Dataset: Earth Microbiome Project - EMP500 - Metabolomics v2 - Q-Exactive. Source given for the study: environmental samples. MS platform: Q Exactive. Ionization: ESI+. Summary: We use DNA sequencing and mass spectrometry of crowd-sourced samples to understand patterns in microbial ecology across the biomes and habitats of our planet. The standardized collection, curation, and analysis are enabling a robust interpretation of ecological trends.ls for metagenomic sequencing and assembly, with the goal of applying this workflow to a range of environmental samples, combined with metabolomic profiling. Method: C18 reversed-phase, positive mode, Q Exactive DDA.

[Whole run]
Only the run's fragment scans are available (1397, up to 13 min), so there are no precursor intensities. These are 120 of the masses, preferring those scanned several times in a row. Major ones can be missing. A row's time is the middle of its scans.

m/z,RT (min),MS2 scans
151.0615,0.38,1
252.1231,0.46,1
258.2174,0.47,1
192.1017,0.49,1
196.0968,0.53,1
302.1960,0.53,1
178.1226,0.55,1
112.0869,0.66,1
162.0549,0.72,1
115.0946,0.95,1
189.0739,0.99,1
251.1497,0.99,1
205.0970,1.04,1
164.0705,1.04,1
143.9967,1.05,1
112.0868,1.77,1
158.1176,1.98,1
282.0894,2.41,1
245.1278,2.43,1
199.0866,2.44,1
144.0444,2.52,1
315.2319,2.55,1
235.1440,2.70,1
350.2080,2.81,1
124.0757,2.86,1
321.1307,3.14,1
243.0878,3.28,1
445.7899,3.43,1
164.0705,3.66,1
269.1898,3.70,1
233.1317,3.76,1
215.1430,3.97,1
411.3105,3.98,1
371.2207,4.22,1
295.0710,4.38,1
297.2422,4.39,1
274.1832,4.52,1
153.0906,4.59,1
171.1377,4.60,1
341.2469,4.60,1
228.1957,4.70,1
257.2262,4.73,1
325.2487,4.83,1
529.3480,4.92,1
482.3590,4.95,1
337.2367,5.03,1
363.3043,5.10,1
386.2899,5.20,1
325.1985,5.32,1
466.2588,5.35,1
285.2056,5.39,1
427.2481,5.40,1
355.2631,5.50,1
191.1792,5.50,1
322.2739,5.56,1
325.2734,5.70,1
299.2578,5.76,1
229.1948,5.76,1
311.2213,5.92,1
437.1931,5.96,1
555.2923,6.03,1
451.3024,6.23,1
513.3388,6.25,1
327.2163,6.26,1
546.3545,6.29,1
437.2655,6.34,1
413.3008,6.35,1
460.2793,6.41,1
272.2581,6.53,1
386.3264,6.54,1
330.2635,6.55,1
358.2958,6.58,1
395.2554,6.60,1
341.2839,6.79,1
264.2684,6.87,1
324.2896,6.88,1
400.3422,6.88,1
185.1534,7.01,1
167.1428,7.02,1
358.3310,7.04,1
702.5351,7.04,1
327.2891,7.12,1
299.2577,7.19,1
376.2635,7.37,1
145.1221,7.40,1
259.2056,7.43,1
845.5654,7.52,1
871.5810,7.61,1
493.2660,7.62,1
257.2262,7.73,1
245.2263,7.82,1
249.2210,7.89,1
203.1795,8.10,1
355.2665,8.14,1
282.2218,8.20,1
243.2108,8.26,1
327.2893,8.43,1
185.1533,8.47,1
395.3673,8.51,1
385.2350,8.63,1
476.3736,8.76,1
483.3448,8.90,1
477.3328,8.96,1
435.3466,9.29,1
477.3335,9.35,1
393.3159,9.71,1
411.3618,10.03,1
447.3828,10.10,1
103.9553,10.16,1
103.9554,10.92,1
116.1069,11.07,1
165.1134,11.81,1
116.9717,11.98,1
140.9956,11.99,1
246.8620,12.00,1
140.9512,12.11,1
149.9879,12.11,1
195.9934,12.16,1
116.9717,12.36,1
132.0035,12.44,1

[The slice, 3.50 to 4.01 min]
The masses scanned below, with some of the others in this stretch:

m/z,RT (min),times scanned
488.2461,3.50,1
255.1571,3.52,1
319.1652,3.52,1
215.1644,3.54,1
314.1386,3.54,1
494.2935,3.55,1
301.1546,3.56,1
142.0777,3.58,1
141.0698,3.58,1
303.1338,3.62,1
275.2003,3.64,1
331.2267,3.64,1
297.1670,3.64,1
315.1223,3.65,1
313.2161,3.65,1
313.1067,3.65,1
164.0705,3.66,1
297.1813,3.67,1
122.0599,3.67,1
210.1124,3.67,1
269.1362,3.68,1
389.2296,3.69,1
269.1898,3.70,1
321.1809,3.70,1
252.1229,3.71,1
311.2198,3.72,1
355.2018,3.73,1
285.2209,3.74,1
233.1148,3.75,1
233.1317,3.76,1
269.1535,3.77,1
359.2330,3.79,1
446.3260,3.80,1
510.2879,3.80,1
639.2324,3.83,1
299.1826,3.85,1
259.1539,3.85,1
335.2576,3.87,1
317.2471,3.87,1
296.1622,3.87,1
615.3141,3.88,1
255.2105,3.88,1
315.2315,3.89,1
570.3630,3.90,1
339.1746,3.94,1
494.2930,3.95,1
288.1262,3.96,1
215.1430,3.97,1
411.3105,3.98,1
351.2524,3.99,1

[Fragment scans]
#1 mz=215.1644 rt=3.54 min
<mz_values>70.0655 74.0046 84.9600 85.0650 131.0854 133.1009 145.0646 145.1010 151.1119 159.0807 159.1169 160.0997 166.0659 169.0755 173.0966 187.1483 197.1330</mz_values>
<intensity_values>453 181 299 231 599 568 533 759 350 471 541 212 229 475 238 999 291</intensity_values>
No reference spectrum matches. Formula: undetermined. Low-mass fragments fit 85.0650 C5H9O+.

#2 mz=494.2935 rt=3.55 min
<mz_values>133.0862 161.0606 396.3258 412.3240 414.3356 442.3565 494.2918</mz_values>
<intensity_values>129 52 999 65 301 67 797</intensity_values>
Likely formula C27H43NO5S ([M+H]+, ion C27H44NO5S+).
Peak formulas, by exact mass:
  396.3258: C27H42NO+ (H2O4S lost)
  414.3356: C27H44NO2+ (SO3 lost)
  494.2918: C27H44NO5S+ precursor

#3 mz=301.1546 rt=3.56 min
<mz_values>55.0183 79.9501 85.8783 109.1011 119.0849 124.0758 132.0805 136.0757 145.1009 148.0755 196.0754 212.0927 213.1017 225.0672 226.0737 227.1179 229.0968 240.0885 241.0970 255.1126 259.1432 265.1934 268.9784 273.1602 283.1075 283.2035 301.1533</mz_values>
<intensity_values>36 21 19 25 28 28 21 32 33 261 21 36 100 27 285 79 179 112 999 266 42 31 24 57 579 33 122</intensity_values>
Ion formula probably C17H21N2O3+.
Peak formulas, by exact mass:
  148.0755: C9H10NO+ (C8H11NO2 lost)
  213.1017: C13H13N2O+ (C4H8O2 lost)
  226.0737: C13H10N2O2+•
  227.1179: C14H15N2O+ (C3H6O2 lost)
  229.0968: C13H13N2O2+ (C4H8O lost)
  240.0885: C14H12N2O2+•
  241.0970: C14H13N2O2+ (C3H8O lost)
  255.1126: C15H15N2O2+ (C2H6O lost)
  259.1432: C15H19N2O2+ (C2H2O lost)
  273.1602: C16H21N2O2+ (CO lost)
  301.1533: C17H21N2O3+ precursor

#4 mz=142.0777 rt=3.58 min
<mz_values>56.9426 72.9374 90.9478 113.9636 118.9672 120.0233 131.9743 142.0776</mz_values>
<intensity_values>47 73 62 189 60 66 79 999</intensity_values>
Likely inorganic or metal-containing ion.

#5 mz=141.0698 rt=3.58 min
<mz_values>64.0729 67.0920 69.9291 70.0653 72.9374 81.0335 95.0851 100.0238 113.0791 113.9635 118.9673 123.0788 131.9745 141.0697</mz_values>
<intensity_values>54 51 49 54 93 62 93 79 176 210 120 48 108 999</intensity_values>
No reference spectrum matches. Formula: undetermined.

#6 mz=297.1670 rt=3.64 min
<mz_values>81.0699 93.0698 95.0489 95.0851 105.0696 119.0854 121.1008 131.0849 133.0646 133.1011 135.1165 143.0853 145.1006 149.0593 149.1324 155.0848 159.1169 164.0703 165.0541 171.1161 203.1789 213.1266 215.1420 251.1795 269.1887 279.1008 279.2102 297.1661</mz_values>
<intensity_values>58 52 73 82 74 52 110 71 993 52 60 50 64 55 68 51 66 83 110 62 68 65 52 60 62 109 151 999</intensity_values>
Ion formula probably C14H26NaO5+. The call may need more than this one scan.
Peak formulas, by exact mass:
  81.0699: C6H9+
  93.0698: C7H9+
  95.0489: C6H7O+
  95.0851: C7H11+
  105.0696: C8H9+
  119.0854: C9H11+
  131.0849: C10H11+
  133.0646: C9H9O+
  133.1011: C10H13+
  135.1165: C10H15+
  143.0853: C11H11+
  145.1006: C11H13+
  149.0593: C9H9O2+
  149.1324: C11H17+
  155.0848: C12H11+
  159.1169: C12H15+
  171.1161: C13H15+
  297.1661: C14H26NaO5+ precursor

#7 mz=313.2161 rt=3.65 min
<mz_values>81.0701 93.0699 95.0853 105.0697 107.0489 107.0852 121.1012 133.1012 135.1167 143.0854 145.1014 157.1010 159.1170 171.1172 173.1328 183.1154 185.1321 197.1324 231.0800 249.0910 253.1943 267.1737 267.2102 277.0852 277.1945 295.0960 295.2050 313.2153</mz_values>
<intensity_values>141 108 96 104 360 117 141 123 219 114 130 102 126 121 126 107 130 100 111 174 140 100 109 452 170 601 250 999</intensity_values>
The ion is C21H29O2+.
Peak formulas, by exact mass:
  81.0701: C6H9+
  93.0699: C7H9+
  95.0853: C7H11+
  105.0697: C8H9+
  107.0489: C7H7O+
  107.0852: C8H11+
  133.1012: C10H13+ (C11H16O2 lost)
  135.1167: C10H15+ (C11H14O2 lost)
  143.0854: C11H11+ (C10H18O2 lost)
  145.1014: C11H13+ (C10H16O2 lost)
  157.1010: C12H13+ (C9H16O2 lost)
  159.1170: C12H15+ (C9H14O2 lost)
  171.1172: C13H15+ (C8H14O2 lost)
  173.1328: C13H17+ (C8H12O2 lost)
  185.1321: C14H17+ (C7H12O2 lost)
  197.1324: C15H17+ (C6H12O2 lost)
  253.1943: C19H25+ (C2H4O2 lost)
  267.1737: C19H23O+ (C2H6O lost)
  267.2102: C20H27+ (CH2O2 lost)
  277.1945: C21H25+ (2 H2O lost)
  295.2050: C21H27O+ (H2O lost)
  313.2153: C21H29O2+ precursor
Structure candidates, most likely first:
  8% Alfadolone, CC12CC(=O)C3C(CCC4CC(O)CCC43C)C1CCC2C(=O)CO as [M+H-2H2O]+
  8% Bezisterim, C#CC1(O)CCC2C3C(O)C=C4CC(O)CCC4(C)C3CCC21C as [M+H-H2O]+
  6% Dehydroepiandrosterone acetate, CC(=O)OC1CCC2(C)C(=CCC3C4CCC(=O)C4(C)CCC32)C1 as [M+H-H2O]+
  5% 11alpha,12alpha-Epoxy-5beta-pregnane-3,20-dione, CC(=O)C1CCC2C3CCC4CC(=O)CCC4(C)C3C3OC3C12C as [M+H-H2O]+
  4% CC12CCC3C(CCC4CC(CC(=O)O)=CCC43C)C1CCC2=O as [M+H-H2O]+
  69% none of these

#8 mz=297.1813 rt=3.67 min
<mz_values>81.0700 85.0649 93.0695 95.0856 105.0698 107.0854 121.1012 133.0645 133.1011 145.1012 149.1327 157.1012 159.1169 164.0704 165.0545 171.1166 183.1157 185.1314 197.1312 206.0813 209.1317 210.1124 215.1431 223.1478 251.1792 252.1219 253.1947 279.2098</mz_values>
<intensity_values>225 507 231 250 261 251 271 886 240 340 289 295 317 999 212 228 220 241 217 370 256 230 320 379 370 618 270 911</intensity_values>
Ion formula probably C18H26NaO2+. Another ion of the same compound would help confirm this.
Peak formulas, by exact mass:
  81.0700: C6H9+
  85.0649: C5H9O+
  93.0695: C7H9+
  95.0856: C7H11+
  105.0698: C8H9+ (C10H17NaO2 lost)
  107.0854: C8H11+ (C10H15NaO2 lost)
  133.0645: C9H9O+ (C9H17NaO lost)
  133.1011: C10H13+ (C8H13NaO2 lost)
  145.1012: C11H13+ (C7H13NaO2 lost)
  149.1327: C11H17+ (C7H9NaO2 lost)
  157.1012: C12H13+ (C6H13NaO2 lost)
  159.1169: C12H15+ (C6H11NaO2 lost)
  171.1166: C13H15+ (C5H11NaO2 lost)
  183.1157: C14H15+
  185.1314: C14H17+ (C4H9NaO2 lost)
  209.1317: C16H17+
  215.1431: C15H19O+ (C3H7NaO lost)
  223.1478: C17H19+

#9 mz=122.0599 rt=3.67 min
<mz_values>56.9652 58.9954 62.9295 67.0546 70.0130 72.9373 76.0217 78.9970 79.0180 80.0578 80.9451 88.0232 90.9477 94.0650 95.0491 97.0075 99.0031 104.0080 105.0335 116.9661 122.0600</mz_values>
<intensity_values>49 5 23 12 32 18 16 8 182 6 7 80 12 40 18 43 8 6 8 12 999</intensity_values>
Ion formula probably C7H8NO+.
Peak formulas, by exact mass:
  67.0546: C5H7+ (C2HNO lost)
  79.0180: C5H3O+ (C2H5N lost)
  94.0650: C6H8N+ (CO lost)
  95.0491: C6H7O+ (HCN lost)
  105.0335: C7H5O+ (NH3 lost)
  122.0600: C7H8NO+ precursor

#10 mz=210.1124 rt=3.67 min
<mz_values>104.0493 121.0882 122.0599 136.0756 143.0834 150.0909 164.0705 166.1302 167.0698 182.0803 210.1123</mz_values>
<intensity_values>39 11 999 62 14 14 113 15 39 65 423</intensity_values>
Likely formula C11H15NO3 ([M+H]+, ion C11H16NO3+).
Peak formulas, by exact mass:
  122.0599: C7H8NO+ (C4H8O2 lost)
  136.0756: C8H10NO+ (C3H6O2 lost)
  164.0705: C9H10NO2+ (C2H6O lost)
  182.0803: C9H12NO3+ (C2H4 lost)
  210.1123: C11H16NO3+ precursor

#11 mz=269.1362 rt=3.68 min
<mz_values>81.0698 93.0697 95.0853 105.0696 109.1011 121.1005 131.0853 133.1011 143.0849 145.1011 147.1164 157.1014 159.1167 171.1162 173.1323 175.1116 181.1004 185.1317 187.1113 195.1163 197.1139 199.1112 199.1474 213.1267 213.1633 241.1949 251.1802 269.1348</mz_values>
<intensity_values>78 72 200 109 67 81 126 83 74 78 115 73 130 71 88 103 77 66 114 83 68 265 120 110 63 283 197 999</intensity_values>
Ion formula probably C12H22NaO5+. The call may need more than this one scan.

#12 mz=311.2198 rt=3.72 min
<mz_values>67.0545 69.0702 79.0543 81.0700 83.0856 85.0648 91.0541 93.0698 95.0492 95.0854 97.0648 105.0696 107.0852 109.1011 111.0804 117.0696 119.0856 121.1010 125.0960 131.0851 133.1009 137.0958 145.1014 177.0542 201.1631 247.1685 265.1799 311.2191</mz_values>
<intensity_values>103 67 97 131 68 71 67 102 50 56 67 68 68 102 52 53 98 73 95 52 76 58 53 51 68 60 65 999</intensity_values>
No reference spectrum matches. Formula: undetermined. Low-mass fragments fit 137.0958 C9H13O+, 133.1009 C10H13+, 125.0960 C8H13O+, 119.0856 C9H11+, 111.0804 C7H11O+, 109.1011 C8H13+, 107.0852 C8H11+, 105.0696 C8H9+, 97.0648 C6H9O+, 95.0854 C7H11+, 95.0492 C6H7O+, 93.0698 C7H9+, 91.0541 C7H7+, 85.0648 C5H9O+, 83.0856 C6H11+, 81.0700 C6H9+, 79.0543 C6H7+, 69.0702 C5H9+, 67.0545 C5H7+.

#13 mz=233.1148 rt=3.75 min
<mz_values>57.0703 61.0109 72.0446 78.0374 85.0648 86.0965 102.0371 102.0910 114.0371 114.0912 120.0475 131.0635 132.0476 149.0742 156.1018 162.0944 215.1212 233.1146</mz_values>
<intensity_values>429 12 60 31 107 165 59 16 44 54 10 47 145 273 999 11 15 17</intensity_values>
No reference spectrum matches. Formula: undetermined. Low-mass fragments fit 156.1018 C8H14NO2+, 114.0912 C6H12NO+, 86.0965 C5H12N+, 85.0648 C5H9O+, 72.0446 C3H6NO+, 57.0703 C4H9+.

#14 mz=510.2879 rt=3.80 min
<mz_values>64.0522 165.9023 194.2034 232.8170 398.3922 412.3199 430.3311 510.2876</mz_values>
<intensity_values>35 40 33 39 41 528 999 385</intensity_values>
Ion formula probably C27H44NO6S+.
Peak formulas, by exact mass:
  412.3199: C27H42NO2+ (H2O4S lost)
  430.3311: C27H44NO3+ (SO3 lost)
  510.2876: C27H44NO6S+ precursor

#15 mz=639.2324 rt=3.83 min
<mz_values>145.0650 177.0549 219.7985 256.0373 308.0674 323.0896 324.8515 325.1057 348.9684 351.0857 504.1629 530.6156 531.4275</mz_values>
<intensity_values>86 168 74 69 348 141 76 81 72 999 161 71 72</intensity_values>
Likely formula C36H34N2O9 ([M+H]+, ion C36H35N2O9+). This scan alone may not settle the call.
Peak formulas, by exact mass:
  145.0650: C10H9O+
  177.0549: C10H9O3+
  308.0674: C18H12O5+•
  351.0857: C20H15O6+
Structure candidates for C36H34N2O9 [M+H]+, most likely first:
  6% COc1cc(C2Oc3c(OC)cc(C=CC(=O)NC=Cc4ccc(O)cc4)cc3C2C(=O)NCC(O)c2ccc(O)cc2)ccc1O (in silico)
  4% COc1cc(C=C(Oc2ccc(C=CC(=O)NC=Cc3ccc(O)cc3)cc2OC)C(=O)NCC(O)c2ccc(O)cc2)ccc1O (in silico)
  90% none of these

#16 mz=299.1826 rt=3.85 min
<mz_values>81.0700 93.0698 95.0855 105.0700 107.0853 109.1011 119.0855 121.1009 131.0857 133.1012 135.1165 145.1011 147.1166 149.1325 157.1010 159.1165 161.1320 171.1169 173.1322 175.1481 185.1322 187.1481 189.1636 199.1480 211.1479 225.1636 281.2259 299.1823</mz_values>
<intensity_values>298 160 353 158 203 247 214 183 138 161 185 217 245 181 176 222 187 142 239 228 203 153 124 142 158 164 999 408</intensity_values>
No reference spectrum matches. Formula: undetermined. Low-mass fragments fit 173.1322 C13H17+, 171.1169 C13H15+, 161.1320 C12H17+, 159.1165 C12H15+, 157.1010 C12H13+, 149.1325 C11H17+, 147.1166 C11H15+, 145.1011 C11H13+, 135.1165 C10H15+, 133.1012 C10H13+, 131.0857 C10H11+, 119.0855 C9H11+, 109.1011 C8H13+, 107.0853 C8H11+, 105.0700 C8H9+, 95.0855 C7H11+, 93.0698 C7H9+, 81.0700 C6H9+.

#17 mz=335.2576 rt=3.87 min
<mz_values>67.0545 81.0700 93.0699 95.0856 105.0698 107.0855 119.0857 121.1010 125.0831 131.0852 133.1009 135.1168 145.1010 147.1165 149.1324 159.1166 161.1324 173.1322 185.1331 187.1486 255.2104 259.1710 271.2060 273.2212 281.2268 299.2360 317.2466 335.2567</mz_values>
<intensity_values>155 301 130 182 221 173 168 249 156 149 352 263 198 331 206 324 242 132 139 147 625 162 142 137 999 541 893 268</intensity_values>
[M+H]+ of C21H34O3; a weak lead is 11-Keto-pregnanediol, CC(O)C1CCC2C3CCC4CC(O)CCC4(C)C3C(=O)CC12C or something close to it. Likely class: Steroids and steroid derivatives.
Peak formulas, by exact mass:
  67.0545: C5H7+
  81.0700: C6H9+
  93.0699: C7H9+
  95.0856: C7H11+
  105.0698: C8H9+
  107.0855: C8H11+
  119.0857: C9H11+
  131.0852: C10H11+
  133.1009: C10H13+
  135.1168: C10H15+
  145.1010: C11H13+ (C10H22O3 lost)
  147.1165: C11H15+ (C10H20O3 lost)
  149.1324: C11H17+ (C10H18O3 lost)
  159.1166: C12H15+ (C9H20O3 lost)
  161.1324: C12H17+ (C9H18O3 lost)
  173.1322: C13H17+ (C8H18O3 lost)
  187.1486: C14H19+ (C7H16O3 lost)
  255.2104: C19H27+
  271.2060: C19H27O+
  273.2212: C19H29O+ (C2H6O2 lost)
  281.2268: C21H29+ (3 H2O lost)
  299.2360: C21H31O+ (2 H2O lost)
  317.2466: C21H33O2+ (H2O lost)
  335.2567: C21H35O3+ precursor

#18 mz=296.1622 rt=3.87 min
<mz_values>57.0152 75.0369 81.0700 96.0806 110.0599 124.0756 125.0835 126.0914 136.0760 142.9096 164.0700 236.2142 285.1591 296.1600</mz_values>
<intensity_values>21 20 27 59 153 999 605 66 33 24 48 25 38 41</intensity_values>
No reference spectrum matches. Tentative formulas, best first: C12H27NO5P+, score 0.58. Top candidate: [M+H]+ of C12H26NO5P. Under C12H27NO5P+: peaks explained: 164.0700 C9H10NO2+, 126.0914 C7H12NO+, 124.0756 C7H10NO+, 110.0599 C6H8NO+, 96.0806 C6H10N+.

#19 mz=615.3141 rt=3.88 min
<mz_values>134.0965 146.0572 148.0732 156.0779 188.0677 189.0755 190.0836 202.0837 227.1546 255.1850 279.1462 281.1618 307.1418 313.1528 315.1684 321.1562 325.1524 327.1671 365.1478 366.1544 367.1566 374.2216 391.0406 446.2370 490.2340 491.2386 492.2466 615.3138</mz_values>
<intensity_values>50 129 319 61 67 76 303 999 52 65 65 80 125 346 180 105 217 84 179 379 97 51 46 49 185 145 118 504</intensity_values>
[M+Na]+ of C33H44N4O6; best candidate, uncertain: Urobilinogen, CCC1=C(C)C(Cc2[nH]c(Cc3[nH]c(CC4NC(=O)C(C)=C4CC)c(C)c3CCC(=O)O)c(CCC(=O)O)c2C)NC1=O. Likely class: Tetrapyrroles and derivatives.
Peak formulas, by exact mass:
  134.0965: C9H12N+
  146.0572: C7H9NNaO+
  148.0732: C7H11NNaO+
  156.0779: C9H11NNa+
  188.0677: C9H11NNaO2+
  190.0836: C9H13NNaO2+
  202.0837: C10H13NNaO2+
  227.1546: C15H19N2+
  255.1850: C17H23N2+
  279.1462: C16H20N2NaO+
  281.1618: C16H22N2NaO+
  307.1418: C17H20N2NaO2+
  313.1528: C16H22N2NaO3+
  315.1684: C16H24N2NaO3+
  325.1524: C17H22N2NaO3+
  365.1478: C19H22N2NaO4+
  366.1544: C19H23N2NaO4+•
  492.2466: C26H35N3NaO5+ (C7H9NO lost)
  615.3138: C33H44N4NaO6+ precursor
Structure candidates for C33H44N4O6 [M+Na]+, most likely first:
  63% Urobilinogen, CCC1=C(C)C(Cc2[nH]c(Cc3[nH]c(CC4NC(=O)C(C)=C4CC)c(C)c3CCC(=O)O)c(CCC(=O)O)c2C)NC1=O
  4% CCC1=C(C)C(Cc2[nH]c(Cc3[nH]c(CC4NC(=O)C(CC)=C4C)c(C)c3CCC(=O)O)c(CCC(=O)O)c2C)NC1=O
  33% none of these

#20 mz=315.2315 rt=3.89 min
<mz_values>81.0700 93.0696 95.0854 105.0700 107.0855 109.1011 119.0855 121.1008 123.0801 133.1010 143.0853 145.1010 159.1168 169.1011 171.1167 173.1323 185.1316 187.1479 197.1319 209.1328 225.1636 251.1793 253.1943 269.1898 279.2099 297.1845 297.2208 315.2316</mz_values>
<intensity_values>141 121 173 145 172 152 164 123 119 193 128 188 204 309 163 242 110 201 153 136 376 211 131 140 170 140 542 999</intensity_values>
The ion is C21H31O2+.
Peak formulas, by exact mass:
  81.0700: C6H9+
  93.0696: C7H9+
  95.0854: C7H11+
  105.0700: C8H9+
  107.0855: C8H11+
  109.1011: C8H13+
  119.0855: C9H11+ (C12H20O2 lost)
  123.0801: C8H11O+ (C13H20O lost)
  133.1010: C10H13+ (C11H18O2 lost)
  143.0853: C11H11+ (C10H20O2 lost)
  145.1010: C11H13+ (C10H18O2 lost)
  159.1168: C12H15+ (C9H16O2 lost)
  169.1011: C13H13+ (C8H18O2 lost)
  171.1167: C13H15+ (C8H16O2 lost)
  173.1323: C13H17+ (C8H14O2 lost)
  185.1316: C14H17+ (C7H14O2 lost)
  187.1479: C14H19+ (C7H12O2 lost)
  197.1319: C15H17+ (C6H14O2 lost)
  225.1636: C17H21+ (C4H10O2 lost)
  251.1793: C19H23+
  253.1943: C19H25+ (C2H6O2 lost)
  269.1898: C19H25O+ (C2H6O lost)
  279.2099: C21H27+ (2 H2O lost)
  297.2208: C21H29O+ (H2O lost)
  315.2316: C21H31O2+ precursor
Structure candidates for C21H30O2 [M+H]+, most likely first:
  17% CC(=O)C1CCC2=C3CC=C4CC(O)CCC4(C)C3CCC21C
  83% none of these

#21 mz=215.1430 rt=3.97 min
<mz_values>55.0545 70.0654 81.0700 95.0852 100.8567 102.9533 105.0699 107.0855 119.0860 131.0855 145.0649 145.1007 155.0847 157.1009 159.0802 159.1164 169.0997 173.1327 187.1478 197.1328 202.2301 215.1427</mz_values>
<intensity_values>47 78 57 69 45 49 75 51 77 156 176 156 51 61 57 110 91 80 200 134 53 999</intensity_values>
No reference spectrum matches. Formula: undetermined. Losses from the precursor: H2O to 197.1328, CO to 187.1478, C2H2O to 173.1327, C4H8 to 159.0802. Low-mass fragments fit 173.1327 C13H17+, 159.1164 C12H15+, 157.1009 C12H13+, 145.1007 C11H13+, 131.0855 C10H11+, 107.0855 C8H11+, 105.0699 C8H9+, 95.0852 C7H11+, 81.0700 C6H9+, 55.0545 C4H7+.

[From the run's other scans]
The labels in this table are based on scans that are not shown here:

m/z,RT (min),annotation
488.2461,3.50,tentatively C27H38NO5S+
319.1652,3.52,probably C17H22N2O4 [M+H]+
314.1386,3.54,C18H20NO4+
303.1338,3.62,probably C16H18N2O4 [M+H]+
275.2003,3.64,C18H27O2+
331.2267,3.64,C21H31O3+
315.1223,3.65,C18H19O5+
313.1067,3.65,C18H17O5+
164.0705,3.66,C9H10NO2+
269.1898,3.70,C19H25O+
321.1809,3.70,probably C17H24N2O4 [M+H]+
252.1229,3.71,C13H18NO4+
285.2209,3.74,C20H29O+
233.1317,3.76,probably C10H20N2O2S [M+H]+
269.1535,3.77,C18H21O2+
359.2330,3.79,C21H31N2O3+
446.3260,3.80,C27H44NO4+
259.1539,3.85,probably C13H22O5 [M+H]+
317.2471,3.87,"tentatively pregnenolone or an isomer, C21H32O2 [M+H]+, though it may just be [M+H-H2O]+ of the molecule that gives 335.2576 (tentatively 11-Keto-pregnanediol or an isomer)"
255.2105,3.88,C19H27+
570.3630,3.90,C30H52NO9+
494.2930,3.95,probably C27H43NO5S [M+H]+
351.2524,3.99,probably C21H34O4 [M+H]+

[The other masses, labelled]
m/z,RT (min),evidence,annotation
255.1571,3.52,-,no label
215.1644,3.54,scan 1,no label
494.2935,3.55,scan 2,probably C27H43NO5S [M+H]+
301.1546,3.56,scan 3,tentatively C17H21N2O3+
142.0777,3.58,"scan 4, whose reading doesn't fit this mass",no label
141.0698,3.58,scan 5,no label
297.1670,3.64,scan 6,tentatively C14H26NaO5+
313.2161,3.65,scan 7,C21H29O2+
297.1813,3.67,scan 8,tentatively C18H26NaO2+
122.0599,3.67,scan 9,tentatively C7H8NO+
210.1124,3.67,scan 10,probably C11H15NO3 [M+H]+
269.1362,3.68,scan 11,tentatively C12H22NaO5+
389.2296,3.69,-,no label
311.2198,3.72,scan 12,no label
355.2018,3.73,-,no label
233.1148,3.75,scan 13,no label
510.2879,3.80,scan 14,tentatively C27H44NO6S+
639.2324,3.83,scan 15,probably C36H34N2O9 [M+H]+
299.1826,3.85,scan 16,no label
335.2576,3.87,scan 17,"tentatively 11-Keto-pregnanediol or an isomer, C21H34O3 [M+H]+"
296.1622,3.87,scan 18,no label
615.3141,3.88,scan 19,"tentatively Urobilinogen, C33H44N4O6 [M+Na]+"
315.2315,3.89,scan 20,C21H31O2+
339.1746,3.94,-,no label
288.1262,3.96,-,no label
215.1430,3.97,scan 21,no label
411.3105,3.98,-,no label